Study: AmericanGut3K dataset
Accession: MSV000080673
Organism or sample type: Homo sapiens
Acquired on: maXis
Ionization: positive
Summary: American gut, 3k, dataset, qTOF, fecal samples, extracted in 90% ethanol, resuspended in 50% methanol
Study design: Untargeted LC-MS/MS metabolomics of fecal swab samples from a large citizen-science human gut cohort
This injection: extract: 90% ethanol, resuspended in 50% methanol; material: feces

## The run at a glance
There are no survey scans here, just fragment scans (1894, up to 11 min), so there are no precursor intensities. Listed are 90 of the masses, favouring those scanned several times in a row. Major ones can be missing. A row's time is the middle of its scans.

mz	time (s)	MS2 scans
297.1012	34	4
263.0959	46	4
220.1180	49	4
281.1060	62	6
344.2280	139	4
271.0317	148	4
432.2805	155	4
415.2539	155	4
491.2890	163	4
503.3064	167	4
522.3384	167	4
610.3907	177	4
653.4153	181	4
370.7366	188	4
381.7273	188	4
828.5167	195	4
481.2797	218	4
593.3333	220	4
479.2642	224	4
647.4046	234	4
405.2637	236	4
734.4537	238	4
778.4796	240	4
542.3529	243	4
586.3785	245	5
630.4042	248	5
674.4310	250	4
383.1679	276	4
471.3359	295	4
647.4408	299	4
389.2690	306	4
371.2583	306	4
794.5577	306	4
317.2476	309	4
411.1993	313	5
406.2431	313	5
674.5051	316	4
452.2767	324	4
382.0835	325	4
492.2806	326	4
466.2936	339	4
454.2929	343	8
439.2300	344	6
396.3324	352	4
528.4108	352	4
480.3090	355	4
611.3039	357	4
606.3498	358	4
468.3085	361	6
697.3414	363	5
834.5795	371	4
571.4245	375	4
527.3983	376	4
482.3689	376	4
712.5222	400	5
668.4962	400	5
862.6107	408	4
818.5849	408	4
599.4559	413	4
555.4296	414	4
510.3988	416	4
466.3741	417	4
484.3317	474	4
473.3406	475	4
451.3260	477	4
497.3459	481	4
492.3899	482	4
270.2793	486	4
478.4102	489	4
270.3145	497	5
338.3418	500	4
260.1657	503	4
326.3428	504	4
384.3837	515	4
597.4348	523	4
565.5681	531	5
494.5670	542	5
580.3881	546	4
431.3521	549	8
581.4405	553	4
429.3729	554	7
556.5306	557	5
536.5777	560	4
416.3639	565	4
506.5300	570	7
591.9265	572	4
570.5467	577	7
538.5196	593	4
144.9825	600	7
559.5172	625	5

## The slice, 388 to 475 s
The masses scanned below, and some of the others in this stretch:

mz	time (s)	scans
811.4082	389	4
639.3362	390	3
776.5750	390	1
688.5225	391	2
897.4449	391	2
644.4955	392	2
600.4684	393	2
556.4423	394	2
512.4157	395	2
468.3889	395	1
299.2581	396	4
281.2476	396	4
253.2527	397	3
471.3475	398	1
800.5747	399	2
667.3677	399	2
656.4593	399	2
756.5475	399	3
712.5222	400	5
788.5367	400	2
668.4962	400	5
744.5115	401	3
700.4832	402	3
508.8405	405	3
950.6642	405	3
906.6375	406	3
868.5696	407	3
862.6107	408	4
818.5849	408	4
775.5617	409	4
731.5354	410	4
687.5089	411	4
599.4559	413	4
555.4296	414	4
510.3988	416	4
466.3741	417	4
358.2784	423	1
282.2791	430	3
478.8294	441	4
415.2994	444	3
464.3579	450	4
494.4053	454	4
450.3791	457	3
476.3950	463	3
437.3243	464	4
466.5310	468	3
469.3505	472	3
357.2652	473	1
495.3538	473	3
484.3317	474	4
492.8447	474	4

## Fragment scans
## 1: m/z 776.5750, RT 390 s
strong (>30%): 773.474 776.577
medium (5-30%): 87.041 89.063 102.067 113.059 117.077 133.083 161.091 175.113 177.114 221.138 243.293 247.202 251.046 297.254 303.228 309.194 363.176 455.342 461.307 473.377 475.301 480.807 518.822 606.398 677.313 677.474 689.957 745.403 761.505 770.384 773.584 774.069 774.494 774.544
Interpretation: Ion formula probably C38H82NO14+. A better scan would help confirm this.

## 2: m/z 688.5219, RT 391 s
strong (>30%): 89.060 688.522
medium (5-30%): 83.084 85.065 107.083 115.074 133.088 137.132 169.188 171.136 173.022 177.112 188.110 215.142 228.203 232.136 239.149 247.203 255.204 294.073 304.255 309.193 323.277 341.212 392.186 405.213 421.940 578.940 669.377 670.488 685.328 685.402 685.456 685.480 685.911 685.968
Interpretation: Ion formula probably C34H74NO12+.

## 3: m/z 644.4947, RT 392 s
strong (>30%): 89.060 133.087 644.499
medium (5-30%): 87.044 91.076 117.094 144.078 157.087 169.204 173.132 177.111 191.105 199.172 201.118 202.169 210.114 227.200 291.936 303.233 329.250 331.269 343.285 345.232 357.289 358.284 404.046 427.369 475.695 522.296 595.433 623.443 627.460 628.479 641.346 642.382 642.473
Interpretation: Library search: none. No confident formula. By mass alone: 173.132 C13H17+, 89.060 C4H9O2+, 87.044 C4H7O2+. Often a marker: 89.060 (polyethylene glycol unit); isomers are possible.

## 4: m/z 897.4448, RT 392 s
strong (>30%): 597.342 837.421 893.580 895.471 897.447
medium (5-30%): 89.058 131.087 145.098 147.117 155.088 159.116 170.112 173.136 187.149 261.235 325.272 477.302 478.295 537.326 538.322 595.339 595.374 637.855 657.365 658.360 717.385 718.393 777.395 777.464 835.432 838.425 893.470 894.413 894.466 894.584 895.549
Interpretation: Ion formula probably C43H70NaO18+. A better scan would help confirm this.

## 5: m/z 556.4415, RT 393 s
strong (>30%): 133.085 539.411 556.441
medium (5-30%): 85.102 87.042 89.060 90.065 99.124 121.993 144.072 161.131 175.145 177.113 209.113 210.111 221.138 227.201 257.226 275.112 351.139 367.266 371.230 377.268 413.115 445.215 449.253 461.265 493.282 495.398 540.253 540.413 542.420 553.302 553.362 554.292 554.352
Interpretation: Likely formula C28H58O9 ([M+NH4]+, ion C28H62NO9+).

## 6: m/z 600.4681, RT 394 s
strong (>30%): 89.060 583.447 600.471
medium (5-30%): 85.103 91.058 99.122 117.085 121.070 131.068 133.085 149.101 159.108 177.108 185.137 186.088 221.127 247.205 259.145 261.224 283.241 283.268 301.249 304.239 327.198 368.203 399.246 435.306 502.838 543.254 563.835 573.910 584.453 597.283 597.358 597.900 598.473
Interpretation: Tentatively Polidocanol, CCCCCCCCCCCCOCCOCCOCCOCCOCCOCCOCCOCCOCCO or a related isomer (C30H62O10, [M+NH4]+).

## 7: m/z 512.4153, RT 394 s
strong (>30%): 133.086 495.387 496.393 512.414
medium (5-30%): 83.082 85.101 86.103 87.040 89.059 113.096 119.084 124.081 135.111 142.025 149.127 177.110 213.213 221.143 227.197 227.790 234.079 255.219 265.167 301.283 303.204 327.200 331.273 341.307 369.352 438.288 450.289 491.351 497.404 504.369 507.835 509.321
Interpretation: Likely formula C26H54O8 ([M+NH4]+, ion C26H58NO8+). Confidence 0.75.
Possible structures for C26H54O8 [M+NH4]+ (probability):
- Dodecylheptaglycol, CCCCCCCCCCCCOCCOCCOCCOCCOCCOCCOCCO (0.38)
- other (0.62)
Peaks:
- 85.101 C6H13+
- 89.059 C4H9O2+
- 113.096 C7H13O+
- 119.084 C9H11+
- 142.025 C6H6O4+•
- 327.200 C14H31O8+
- 495.387 C26H55O8+ loss of NH3
- 512.414 C26H58NO8+ precursor

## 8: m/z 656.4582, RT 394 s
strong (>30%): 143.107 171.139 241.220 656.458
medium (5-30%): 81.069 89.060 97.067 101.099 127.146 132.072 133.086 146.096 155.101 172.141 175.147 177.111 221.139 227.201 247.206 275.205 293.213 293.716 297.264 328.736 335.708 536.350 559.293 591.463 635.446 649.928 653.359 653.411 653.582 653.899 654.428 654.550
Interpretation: Composition C32H66NO12+; not identified further. A better scan would help confirm this.

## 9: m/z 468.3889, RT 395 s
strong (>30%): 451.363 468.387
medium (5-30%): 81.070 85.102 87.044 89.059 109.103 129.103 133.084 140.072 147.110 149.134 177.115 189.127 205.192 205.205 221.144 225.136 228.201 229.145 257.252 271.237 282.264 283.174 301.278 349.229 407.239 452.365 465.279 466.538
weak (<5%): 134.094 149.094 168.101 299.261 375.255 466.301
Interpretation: Likely formula C24H50O7 ([M+NH4]+, ion C24H54NO7+). A better scan would help confirm this. Confidence 0.70.
Possible structures for C24H50O7 [M+NH4]+ (probability):
- Hexaethylene glycol monododecyl ether, CCCCCCCCCCCCOCCOCCOCCOCCOCCOCCO (0.27)
- other (0.73)
Peaks:
- 81.070 C6H9+
- 85.102 C6H13+
- 87.044 C4H7O2+
- 168.101 C9H14NO2+
- 189.127 C13H17O+
- 283.174 C12H27O7+
- 451.363 C24H51O7+ loss of NH3
- 468.387 C24H54NO7+ precursor

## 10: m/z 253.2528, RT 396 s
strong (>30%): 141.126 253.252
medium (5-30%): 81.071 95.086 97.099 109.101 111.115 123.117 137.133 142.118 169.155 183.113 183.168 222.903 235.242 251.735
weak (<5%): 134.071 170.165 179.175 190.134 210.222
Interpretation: Ion formula probably C17H33O+. Confidence 0.78.
Peaks:
- 95.086 C7H11+
- 109.101 C8H13+
- 123.117 C9H15+
- 137.133 C10H17+
- 141.126 C9H17O+
- 235.242 C17H31+ loss of H2O
- 253.252 C17H33O+ precursor

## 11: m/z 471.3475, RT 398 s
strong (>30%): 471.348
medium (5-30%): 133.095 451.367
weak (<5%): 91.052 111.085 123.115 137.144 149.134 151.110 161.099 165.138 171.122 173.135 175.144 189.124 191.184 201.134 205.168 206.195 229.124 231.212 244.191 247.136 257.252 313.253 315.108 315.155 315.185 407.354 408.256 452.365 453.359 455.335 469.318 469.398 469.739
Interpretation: Ion formula probably C30H47O4+. A better scan would help confirm this.

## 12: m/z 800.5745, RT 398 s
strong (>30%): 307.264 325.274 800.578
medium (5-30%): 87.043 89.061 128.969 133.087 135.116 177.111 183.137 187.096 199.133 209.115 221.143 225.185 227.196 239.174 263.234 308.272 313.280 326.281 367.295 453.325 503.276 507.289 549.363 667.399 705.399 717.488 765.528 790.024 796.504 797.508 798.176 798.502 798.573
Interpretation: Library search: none. No confident formula. By mass alone: 135.116 C10H15+, 87.043 C4H7O2+.

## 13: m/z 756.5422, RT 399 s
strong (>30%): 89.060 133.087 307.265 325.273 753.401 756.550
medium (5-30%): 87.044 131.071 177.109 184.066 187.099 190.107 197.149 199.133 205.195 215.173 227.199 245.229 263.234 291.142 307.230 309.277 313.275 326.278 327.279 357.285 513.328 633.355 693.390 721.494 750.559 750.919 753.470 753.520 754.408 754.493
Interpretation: Ion formula probably C38H78NO13+. A better scan would help confirm this.

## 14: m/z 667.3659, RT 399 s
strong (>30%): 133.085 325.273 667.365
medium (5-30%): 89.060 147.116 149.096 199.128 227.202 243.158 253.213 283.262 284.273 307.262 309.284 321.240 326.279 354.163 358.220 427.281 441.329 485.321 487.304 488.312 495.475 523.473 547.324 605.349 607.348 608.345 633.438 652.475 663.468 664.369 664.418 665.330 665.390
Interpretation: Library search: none. No confident formula. Mass differences fit C6H12O6 to 487.304. By mass alone: 147.116 C11H15+, 89.060 C4H9O2+. Often a marker: 89.060 (polyethylene glycol unit); isomers are possible.

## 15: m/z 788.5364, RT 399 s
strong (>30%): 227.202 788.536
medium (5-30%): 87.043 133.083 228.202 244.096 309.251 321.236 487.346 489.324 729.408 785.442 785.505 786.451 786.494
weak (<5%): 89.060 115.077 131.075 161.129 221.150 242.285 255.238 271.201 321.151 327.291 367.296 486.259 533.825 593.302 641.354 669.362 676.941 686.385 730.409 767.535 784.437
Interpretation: Composition C38H78NO15+; not identified further. A better scan would help confirm this.

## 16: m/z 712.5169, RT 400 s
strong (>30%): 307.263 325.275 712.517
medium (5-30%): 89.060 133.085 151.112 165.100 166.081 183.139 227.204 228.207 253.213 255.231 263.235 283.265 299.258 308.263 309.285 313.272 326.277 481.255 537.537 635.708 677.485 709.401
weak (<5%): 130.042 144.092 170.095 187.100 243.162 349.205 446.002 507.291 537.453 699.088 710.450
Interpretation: Likely formula C36H70O12 ([M+NH4]+, ion C36H74NO12+). A better scan would help confirm this. Confidence 0.72.
Peaks:
- 89.060 C4H9O2+
- 151.112 C10H15O+
- 170.095 C12H12N+
- 255.231 C16H31O2+
- 263.235 C18H31O+
- 299.258 C18H35O3+
- 307.263 C20H35O2+
- 313.272 C19H37O3+
- 325.275 C20H37O3+
- 537.453 C33H61O5+
- 677.485 C36H69O11+ loss of H2O + NH3
- 712.517 C36H74NO12+ precursor

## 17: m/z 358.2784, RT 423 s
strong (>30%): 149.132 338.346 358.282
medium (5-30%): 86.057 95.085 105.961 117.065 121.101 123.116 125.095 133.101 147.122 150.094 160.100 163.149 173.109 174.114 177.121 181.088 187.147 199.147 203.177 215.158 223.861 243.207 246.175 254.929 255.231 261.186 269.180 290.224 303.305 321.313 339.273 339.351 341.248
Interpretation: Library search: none. No confident formula. By mass alone: 149.132 C11H17+, 123.116 C9H15+, 121.101 C9H13+, 117.065 C4H9N2O2+, 95.085 C7H11+.

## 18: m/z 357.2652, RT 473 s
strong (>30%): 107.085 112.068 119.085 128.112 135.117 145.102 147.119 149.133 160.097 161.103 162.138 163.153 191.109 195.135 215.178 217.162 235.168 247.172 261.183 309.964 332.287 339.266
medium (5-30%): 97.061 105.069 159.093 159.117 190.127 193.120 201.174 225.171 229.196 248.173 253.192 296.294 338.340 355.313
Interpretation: Ion formula probably C20H37O5+.

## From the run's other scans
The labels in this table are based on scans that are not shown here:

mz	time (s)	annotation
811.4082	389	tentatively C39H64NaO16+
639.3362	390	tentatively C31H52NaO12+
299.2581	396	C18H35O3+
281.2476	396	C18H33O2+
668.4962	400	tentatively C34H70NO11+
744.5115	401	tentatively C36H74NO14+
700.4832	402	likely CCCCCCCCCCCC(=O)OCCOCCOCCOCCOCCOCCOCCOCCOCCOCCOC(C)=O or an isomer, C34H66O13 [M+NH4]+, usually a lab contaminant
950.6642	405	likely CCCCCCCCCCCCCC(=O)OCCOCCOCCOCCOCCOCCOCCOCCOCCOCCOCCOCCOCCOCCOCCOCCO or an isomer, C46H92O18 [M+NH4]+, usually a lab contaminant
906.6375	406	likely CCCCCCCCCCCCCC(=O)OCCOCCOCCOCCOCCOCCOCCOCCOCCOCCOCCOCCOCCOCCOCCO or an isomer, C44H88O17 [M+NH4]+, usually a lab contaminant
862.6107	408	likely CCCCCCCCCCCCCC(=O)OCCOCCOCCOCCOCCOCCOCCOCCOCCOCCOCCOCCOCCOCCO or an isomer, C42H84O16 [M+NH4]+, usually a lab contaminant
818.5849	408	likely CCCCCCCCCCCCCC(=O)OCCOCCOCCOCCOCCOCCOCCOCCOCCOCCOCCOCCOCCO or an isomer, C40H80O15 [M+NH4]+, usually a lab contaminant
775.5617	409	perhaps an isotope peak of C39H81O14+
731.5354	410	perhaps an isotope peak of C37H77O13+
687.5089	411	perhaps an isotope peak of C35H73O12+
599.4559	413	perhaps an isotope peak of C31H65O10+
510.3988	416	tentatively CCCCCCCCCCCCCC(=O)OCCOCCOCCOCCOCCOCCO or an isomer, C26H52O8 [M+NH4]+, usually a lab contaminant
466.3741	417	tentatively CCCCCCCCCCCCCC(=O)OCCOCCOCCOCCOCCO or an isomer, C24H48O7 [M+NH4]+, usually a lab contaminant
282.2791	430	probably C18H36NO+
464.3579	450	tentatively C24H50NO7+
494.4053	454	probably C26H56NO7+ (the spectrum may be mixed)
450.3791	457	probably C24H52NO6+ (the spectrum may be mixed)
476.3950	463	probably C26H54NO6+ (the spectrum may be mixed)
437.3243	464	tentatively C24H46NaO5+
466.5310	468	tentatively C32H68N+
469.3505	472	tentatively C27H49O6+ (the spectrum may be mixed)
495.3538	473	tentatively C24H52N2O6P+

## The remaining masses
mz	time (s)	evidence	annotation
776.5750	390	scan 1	tentatively C38H82NO14+, in a PEG-type series, so probably a contaminant
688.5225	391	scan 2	tentatively C34H74NO12+, in a PEG-type series, so probably a contaminant
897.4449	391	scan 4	tentatively C43H70NaO18+
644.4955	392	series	probably an ethoxylated polymer, one of a series 44.026 Da apart in neutral mass
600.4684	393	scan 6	tentatively Polidocanol or an isomer, C30H62O10 [M+NH4]+, usually a lab contaminant
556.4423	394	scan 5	probably C28H58O9 [M+NH4]+, in a PEG-type series, so probably a contaminant
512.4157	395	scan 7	probably C26H54O8 [M+NH4]+, in a PEG-type series, so probably a contaminant
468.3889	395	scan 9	probably C24H50O7 [M+NH4]+, in a PEG-type series, so probably a contaminant
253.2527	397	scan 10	tentatively C17H33O+
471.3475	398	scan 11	tentatively C30H47O4+
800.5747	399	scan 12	unknown
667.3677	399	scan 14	unknown
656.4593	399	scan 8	probably C32H66NO12+
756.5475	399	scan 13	tentatively C38H78NO13+
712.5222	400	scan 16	probably C36H70O12 [M+NH4]+
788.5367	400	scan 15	probably C38H78NO15+
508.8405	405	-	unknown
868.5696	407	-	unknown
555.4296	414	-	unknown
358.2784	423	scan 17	unknown
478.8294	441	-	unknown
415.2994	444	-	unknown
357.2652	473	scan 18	tentatively C20H37O5+
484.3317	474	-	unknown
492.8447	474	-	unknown